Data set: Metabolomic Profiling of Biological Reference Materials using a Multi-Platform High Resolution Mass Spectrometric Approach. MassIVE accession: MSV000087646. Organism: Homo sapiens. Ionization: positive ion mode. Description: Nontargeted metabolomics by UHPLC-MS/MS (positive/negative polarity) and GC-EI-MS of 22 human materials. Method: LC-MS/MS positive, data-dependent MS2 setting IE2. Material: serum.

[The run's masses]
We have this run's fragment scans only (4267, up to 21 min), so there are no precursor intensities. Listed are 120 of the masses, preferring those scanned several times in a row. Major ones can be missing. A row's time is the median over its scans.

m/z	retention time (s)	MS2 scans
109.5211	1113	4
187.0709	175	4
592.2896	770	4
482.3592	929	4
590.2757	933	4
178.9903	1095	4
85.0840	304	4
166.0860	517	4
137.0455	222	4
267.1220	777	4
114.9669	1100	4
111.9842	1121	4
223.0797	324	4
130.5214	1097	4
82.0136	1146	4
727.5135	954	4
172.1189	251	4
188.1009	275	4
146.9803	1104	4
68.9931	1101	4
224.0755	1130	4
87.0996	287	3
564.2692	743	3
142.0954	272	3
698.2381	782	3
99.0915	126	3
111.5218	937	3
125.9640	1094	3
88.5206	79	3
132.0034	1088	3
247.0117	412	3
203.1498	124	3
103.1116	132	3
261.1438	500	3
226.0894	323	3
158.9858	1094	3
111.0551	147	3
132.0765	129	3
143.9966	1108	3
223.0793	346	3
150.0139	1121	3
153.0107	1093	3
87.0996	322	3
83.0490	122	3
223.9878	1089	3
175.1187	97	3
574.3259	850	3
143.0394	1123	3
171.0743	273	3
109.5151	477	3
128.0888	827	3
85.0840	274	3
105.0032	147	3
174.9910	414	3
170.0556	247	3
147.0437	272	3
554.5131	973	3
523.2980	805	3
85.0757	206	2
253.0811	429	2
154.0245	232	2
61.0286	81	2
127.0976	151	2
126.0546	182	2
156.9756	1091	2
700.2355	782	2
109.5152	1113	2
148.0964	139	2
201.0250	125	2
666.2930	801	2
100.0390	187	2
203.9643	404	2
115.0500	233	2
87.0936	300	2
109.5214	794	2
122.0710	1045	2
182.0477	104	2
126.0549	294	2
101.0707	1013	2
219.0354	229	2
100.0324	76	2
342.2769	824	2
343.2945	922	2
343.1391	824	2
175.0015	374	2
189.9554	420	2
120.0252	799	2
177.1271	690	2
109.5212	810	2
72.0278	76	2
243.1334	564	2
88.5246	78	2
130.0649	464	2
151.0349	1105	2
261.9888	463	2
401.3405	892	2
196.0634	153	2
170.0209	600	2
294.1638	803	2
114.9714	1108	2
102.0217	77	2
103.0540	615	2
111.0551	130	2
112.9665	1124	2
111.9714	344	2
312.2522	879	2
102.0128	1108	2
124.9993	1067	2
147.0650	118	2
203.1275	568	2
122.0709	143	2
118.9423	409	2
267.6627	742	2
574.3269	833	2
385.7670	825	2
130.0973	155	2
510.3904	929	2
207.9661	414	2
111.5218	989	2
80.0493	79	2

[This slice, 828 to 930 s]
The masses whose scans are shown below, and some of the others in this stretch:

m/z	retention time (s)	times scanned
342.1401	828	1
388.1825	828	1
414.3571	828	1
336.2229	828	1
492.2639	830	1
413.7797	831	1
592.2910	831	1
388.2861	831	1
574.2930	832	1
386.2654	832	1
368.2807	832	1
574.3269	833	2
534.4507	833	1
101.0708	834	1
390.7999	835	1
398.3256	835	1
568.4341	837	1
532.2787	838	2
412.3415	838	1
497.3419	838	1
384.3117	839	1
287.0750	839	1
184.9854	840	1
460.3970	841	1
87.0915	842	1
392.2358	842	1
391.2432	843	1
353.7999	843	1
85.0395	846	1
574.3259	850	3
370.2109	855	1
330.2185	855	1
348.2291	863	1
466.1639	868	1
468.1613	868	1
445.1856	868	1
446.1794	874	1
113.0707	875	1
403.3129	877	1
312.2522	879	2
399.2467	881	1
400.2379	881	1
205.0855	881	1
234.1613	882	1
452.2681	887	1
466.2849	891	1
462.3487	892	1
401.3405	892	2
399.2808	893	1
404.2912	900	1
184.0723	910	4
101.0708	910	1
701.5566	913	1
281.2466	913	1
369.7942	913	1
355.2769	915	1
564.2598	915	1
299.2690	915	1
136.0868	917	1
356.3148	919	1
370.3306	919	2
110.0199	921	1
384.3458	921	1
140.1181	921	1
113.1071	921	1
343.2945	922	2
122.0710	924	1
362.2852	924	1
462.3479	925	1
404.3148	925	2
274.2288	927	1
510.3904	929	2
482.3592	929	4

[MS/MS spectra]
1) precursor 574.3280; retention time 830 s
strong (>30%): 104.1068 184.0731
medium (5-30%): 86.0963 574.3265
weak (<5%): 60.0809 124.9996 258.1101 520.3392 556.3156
Ion formula C26H54ClNO8P+; adduct and structure open.
Fragment ions: 86.0963 C5H12N+; 104.1068 C5H14NO+; 574.3265 C26H54ClNO8P+ precursor
Ranked candidates for C26H54ClNO8P [M]+: 0.14 CCCCCCCCC(O)C(Cl)CCCCCCCC(=O)OC(CO)CO[P+]([O-])(O)OCC[N+](C)(C)C; 0.86 not listed

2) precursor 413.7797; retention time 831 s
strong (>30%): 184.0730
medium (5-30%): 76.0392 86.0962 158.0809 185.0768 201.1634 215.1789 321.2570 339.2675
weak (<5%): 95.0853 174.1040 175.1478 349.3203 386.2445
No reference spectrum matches. No confident formula. Small ions: 158.0809 C7H12NO3+, 86.0962 C5H12N+, 76.0392 C2H6NO2+.

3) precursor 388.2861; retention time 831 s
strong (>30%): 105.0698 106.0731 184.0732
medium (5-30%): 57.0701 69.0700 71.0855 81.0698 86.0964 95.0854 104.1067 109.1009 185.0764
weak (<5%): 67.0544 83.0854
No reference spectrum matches. No confident formula. Small ions: 109.1009 C8H13+, 105.0698 C8H9+, 104.1067 C5H14NO+, 95.0854 C7H11+, 86.0964 C5H12N+, 81.0698 C6H9+, 71.0855 C5H11+, 69.0700 C5H9+, 57.0701 C4H9+.

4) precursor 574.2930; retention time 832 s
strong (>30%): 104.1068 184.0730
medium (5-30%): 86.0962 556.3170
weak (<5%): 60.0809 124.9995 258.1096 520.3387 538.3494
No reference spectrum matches. No confident formula. Small ions: 104.1068 C5H14NO+, 86.0962 C5H12N+.

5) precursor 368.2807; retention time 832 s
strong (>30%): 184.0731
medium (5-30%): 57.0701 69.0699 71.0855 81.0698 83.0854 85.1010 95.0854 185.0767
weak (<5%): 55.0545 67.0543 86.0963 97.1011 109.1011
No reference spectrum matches. No confident formula. Small ions: 95.0854 C7H11+, 85.1010 C6H13+, 83.0854 C6H11+, 81.0698 C6H9+, 71.0855 C5H11+, 69.0699 C5H9+, 57.0701 C4H9+.

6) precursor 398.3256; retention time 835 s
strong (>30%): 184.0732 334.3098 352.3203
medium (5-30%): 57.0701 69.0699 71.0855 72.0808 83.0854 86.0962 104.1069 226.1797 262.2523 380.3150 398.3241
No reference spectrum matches. No confident formula. Precursor loses H2O to 380.3150, CH2O2 to 352.3203, CH2O2 + H2O to 334.3098. Small ions: 104.1069 C5H14NO+, 86.0962 C5H12N+, 83.0854 C6H11+, 72.0808 C4H10N+, 71.0855 C5H11+, 69.0699 C5H9+, 57.0701 C4H9+.

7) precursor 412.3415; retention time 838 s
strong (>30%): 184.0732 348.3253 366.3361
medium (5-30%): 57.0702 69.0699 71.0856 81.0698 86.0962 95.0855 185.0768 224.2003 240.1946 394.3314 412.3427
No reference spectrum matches. No confident formula. Precursor loses H2O to 394.3314, CH2O2 to 366.3361, CH2O2 + H2O to 348.3253. Small ions: 95.0855 C7H11+, 86.0962 C5H12N+, 81.0698 C6H9+, 71.0856 C5H11+, 69.0699 C5H9+, 57.0702 C4H9+.

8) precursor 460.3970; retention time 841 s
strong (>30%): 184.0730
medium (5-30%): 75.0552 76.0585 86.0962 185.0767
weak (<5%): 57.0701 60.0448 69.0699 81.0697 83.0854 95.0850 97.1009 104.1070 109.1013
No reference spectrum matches. No confident formula. Small ions: 86.0962 C5H12N+, 75.0552 C2H7N2O+.

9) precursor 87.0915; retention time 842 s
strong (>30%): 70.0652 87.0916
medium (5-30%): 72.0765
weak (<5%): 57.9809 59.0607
C4H11N2+; most likely C4H10N2 as [M+H]+. No structure assigned.
Fragment ions: 59.0607 C2H7N2+; 70.0652 C4H8N+; 87.0916 C4H11N2+ precursor
Ranked candidates for C4H10N2 [M+H]+: 0.26 (propan-2-ylideneamino)methanamine, CC(C)=NCN; 0.08 2-methylcyclopropane-1,1-diamine, CC1CC1(N)N; 0.03 but-2-ene-1,1-diamine, CC=CC(N)N; 0.63 not listed

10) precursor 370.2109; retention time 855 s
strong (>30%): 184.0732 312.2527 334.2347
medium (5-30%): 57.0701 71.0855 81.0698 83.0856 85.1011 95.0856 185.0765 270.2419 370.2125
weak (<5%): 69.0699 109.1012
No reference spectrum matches. No confident formula. Precursor loses HCl to 334.2347. Small ions: 95.0856 C7H11+, 85.1011 C6H13+, 83.0856 C6H11+, 81.0698 C6H9+, 71.0855 C5H11+, 57.0701 C4H9+.

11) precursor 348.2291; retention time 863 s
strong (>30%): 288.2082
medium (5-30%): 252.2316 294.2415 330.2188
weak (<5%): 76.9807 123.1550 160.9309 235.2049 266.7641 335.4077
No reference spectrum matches. Tentative formulas, best first: C17H35NO4P+, score 0.40. Precursor loses C2H4O2 to 288.2082.

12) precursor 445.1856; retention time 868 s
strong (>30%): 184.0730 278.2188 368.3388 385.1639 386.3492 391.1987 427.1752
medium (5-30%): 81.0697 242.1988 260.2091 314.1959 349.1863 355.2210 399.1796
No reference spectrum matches. No confident formula. Precursor loses H2O to 427.1752, CH2O2 to 399.1796, C2H4O2 to 385.1639. Small ions: 81.0697 C6H9+.

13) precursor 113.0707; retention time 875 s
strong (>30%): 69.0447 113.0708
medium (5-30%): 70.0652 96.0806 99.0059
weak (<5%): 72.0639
Ion formula C5H9N2O+; adduct and structure open.
Fragment ions: 69.0447 C3H5N2+; 70.0652 C4H8N+; 113.0708 C5H9N2O+ precursor
Ranked candidates for C5H8N2O [M+H]+: 0.35 OCCn1ccnc1; 0.65 not listed

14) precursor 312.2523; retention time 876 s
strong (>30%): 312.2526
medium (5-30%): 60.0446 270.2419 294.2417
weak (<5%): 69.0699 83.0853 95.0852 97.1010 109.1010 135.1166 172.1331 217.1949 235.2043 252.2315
Ion formula C18H34NO3+; adduct and structure open.
Fragment ions: 60.0446 C2H6NO+; 69.0699 C5H9+; 83.0853 C6H11+; 95.0852 C7H11+; 97.1010 C7H13+; 109.1010 C8H13+; 135.1166 C10H15+; 172.1331 C9H18NO2+; 217.1949 C16H25+; 252.2315 C16H30NO+; 270.2419 C16H32NO2+; 294.2417 C18H32NO2+; 312.2526 C18H34NO3+ precursor

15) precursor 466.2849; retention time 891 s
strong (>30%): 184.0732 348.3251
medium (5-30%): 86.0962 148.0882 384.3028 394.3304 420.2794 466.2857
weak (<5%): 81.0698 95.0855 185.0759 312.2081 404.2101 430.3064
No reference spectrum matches. No confident formula. Precursor loses CH2O2 to 420.2794. Small ions: 86.0962 C5H12N+.

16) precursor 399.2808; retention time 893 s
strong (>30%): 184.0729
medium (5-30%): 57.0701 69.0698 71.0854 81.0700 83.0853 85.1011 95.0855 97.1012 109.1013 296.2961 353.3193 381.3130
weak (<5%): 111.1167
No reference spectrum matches. No confident formula. Small ions: 109.1013 C8H13+, 97.1012 C7H13+, 95.0855 C7H11+, 85.1011 C6H13+, 83.0853 C6H11+, 81.0700 C6H9+, 71.0854 C5H11+, 69.0698 C5H9+, 57.0701 C4H9+.

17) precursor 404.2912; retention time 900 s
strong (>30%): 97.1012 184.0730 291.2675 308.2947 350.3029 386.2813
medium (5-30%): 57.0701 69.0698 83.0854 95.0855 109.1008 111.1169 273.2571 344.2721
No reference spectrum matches. No confident formula. Precursor loses H2O to 386.2813. Small ions: 111.1169 C8H15+, 109.1008 C8H13+, 97.1012 C7H13+, 95.0855 C7H11+, 83.0854 C6H11+, 69.0698 C5H9+, 57.0701 C4H9+.

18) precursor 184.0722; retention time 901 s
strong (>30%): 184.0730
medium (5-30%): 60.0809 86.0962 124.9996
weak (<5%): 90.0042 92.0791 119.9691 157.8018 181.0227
Best structure, with high confidence: Phosphocholine, C[N+](C)(C)CCOP(=O)([O-])O (C5H15NO4P, [M]+).
Fragment ions: 60.0809 C3H10N+ protonated trimethylamine; 86.0962 C5H12N+; 124.9996 C2H6O4P+; 184.0730 C5H15NO4P+ precursor
Ranked candidates for C5H14NO4P [M]+: 0.95 Phosphocholine, C[N+](C)(C)CCOP(=O)([O-])O; 0.05 not listed

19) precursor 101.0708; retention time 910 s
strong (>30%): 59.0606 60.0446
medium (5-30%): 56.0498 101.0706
Ion formula C4H9N2O+; adduct and structure open.
Fragment ions: 56.0498 C3H6N+; 59.0606 C2H7N2+; 60.0446 C2H6NO+; 101.0706 C4H9N2O+ precursor

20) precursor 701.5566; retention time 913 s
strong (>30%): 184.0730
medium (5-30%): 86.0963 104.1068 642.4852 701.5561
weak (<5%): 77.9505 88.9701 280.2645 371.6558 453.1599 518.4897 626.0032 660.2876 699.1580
Likely the lipid SM 34:2;O2 (C39H77N2O6P, [M+H]+).
Fragment ions: 86.0963 C5H12N+; 104.1068 C5H14NO+; 184.0730 C5H15NO4P+; 642.4852 C36H69NO6P+; 701.5561 C39H78N2O6P+ precursor

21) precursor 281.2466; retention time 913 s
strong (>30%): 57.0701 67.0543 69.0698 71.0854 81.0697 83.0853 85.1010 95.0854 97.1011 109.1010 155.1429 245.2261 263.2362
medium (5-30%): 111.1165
Ion formula C18H33O2+; adduct and structure open. Likely class: Fatty Acyls.
Fragment ions: 57.0701 C4H9+; 67.0543 C5H7+; 69.0698 C5H9+; 71.0854 C5H11+; 81.0697 C6H9+; 83.0853 C6H11+; 85.1010 C6H13+; 95.0854 C7H11+; 97.1011 C7H13+; 109.1010 C8H13+; 111.1165 C8H15+; 155.1429 C10H19O+; 245.2261 C18H29+; 263.2362 C18H31O+

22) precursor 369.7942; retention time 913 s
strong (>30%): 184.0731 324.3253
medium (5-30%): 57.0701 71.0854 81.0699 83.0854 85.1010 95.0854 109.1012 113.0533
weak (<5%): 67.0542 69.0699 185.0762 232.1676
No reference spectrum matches. No confident formula. Small ions: 109.1012 C8H13+, 95.0854 C7H11+, 85.1010 C6H13+, 83.0854 C6H11+, 81.0699 C6H9+, 71.0854 C5H11+, 57.0701 C4H9+.

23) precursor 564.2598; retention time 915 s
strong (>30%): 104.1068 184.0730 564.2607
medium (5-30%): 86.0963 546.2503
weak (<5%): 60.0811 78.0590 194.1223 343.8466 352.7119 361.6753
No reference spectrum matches. No confident formula. Small ions: 104.1068 C5H14NO+, 86.0963 C5H12N+.

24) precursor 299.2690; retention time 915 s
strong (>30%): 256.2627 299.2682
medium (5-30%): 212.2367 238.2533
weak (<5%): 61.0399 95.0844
C17H35N2O2+; most likely C17H34N2O2 as [M+H]+. No structure assigned.
Fragment ions: 95.0844 C7H11+; 212.2367 C14H30N+; 238.2533 C16H32N+; 256.2627 C16H34NO+; 299.2682 C17H35N2O2+ precursor
Ranked candidates for C17H34N2O2 [M+H]+: 0.28 N-carbamoylhexadecanamide, CCCCCCCCCCCCCCCC(=O)NC(N)=O; 0.72 not listed

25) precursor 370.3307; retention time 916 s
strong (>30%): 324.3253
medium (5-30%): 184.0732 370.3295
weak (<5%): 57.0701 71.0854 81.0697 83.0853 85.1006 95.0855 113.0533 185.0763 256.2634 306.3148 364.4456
C22H44NO3+; most likely C22H43NO3 as [M+H]+. No structure assigned.
Fragment ions: 324.3253 C21H42NO+; 370.3295 C22H44NO3+ precursor

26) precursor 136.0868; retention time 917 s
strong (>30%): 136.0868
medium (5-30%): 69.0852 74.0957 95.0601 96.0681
Ion formula C7H10N3+; adduct and structure open.
Fragment ions: 95.0601 C5H7N2+; 136.0868 C7H10N3+ precursor

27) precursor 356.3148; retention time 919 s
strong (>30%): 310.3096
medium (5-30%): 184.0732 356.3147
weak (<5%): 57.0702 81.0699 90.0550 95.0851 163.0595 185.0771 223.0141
Ion formula C21H42NO3+; adduct and structure open.
Fragment ions: 310.3096 C20H40NO+; 356.3147 C21H42NO3+ precursor

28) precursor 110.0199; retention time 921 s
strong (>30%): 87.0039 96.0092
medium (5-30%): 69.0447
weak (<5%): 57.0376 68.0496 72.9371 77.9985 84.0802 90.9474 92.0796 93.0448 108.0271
Reads as inorganic or metal-containing ion.

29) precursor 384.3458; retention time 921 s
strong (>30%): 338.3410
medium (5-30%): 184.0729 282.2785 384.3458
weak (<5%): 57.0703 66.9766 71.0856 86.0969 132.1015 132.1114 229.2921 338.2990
Ion formula C23H46NO3+; adduct and structure open.
Fragment ions: 282.2785 C18H36NO+; 338.3410 C22H44NO+; 384.3458 C23H46NO3+ precursor

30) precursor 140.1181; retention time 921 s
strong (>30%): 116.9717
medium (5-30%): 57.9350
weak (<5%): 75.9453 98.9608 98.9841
Ion formula probably C7H14N3+. This ion alone may not settle the call. Much of the strong signal is not assigned to this ion.

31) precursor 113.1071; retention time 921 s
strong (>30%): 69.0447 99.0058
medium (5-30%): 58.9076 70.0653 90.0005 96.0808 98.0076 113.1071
C6H13N2+; most likely C6H12N2 as [M+H]+. No structure assigned.
Fragment ions: 69.0447 C3H5N2+; 70.0653 C4H8N+; 96.0808 C6H10N+; 113.1071 C6H13N2+ precursor

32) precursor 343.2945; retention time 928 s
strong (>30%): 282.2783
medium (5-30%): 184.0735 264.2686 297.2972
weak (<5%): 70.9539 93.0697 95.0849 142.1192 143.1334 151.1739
Ion formula probably C19H39N2O3+.
Fragment ions: 93.0697 C7H9+; 95.0849 C7H11+; 264.2686 C18H34N+; 282.2783 C18H36NO+

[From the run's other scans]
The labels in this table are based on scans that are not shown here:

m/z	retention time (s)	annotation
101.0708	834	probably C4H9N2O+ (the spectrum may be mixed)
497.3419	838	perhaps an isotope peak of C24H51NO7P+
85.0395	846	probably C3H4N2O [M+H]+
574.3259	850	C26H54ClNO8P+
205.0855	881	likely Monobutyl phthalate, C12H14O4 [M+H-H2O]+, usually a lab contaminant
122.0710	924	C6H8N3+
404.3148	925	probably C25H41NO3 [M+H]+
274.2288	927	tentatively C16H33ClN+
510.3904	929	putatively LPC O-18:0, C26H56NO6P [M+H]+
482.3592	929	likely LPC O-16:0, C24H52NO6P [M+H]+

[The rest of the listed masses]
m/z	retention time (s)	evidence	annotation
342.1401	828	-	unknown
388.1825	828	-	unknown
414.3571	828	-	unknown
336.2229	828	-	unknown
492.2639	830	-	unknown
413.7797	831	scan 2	unknown
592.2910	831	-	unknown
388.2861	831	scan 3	unknown
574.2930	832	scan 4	unknown
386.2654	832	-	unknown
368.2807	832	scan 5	unknown
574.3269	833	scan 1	C26H54ClNO8P+
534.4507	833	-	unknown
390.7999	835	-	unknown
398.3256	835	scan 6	unknown
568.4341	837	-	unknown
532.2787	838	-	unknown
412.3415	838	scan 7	unknown
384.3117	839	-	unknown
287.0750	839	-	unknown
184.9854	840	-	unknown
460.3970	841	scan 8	unknown
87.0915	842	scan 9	probably C4H10N2 [M+H]+
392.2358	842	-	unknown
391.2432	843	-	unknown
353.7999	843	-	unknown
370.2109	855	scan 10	unknown
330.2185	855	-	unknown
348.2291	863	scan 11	unknown
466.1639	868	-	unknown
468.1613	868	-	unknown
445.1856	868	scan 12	unknown
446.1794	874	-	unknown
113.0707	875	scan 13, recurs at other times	C5H9N2O+ (perhaps background, or a peak's tail)
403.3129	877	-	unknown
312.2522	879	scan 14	C18H34NO3+
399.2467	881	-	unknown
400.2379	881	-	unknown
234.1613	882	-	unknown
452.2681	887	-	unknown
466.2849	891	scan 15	unknown
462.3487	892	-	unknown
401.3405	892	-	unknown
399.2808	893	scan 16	unknown
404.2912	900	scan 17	unknown
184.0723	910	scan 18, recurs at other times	Phosphocholine, C5H15NO4P [M]+ (perhaps background, or a peak's tail)
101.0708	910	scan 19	C4H9N2O+
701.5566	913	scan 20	likely SM 34:2;O2, C39H77N2O6P [M+H]+
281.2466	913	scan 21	C18H33O2+
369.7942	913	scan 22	unknown
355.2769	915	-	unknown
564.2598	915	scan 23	unknown
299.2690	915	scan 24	probably C17H34N2O2 [M+H]+
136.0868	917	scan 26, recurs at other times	C7H10N3+ (perhaps background, or a peak's tail)
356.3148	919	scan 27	C21H42NO3+
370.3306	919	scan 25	probably C22H43NO3 [M+H]+
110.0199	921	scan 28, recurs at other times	probably an inorganic or metal-containing ion (perhaps background, or a peak's tail)
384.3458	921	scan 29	C23H46NO3+
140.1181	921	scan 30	tentatively C7H14N3+ (the spectrum may be mixed)
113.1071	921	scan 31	probably C6H12N2 [M+H]+
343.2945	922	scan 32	tentatively C19H39N2O3+
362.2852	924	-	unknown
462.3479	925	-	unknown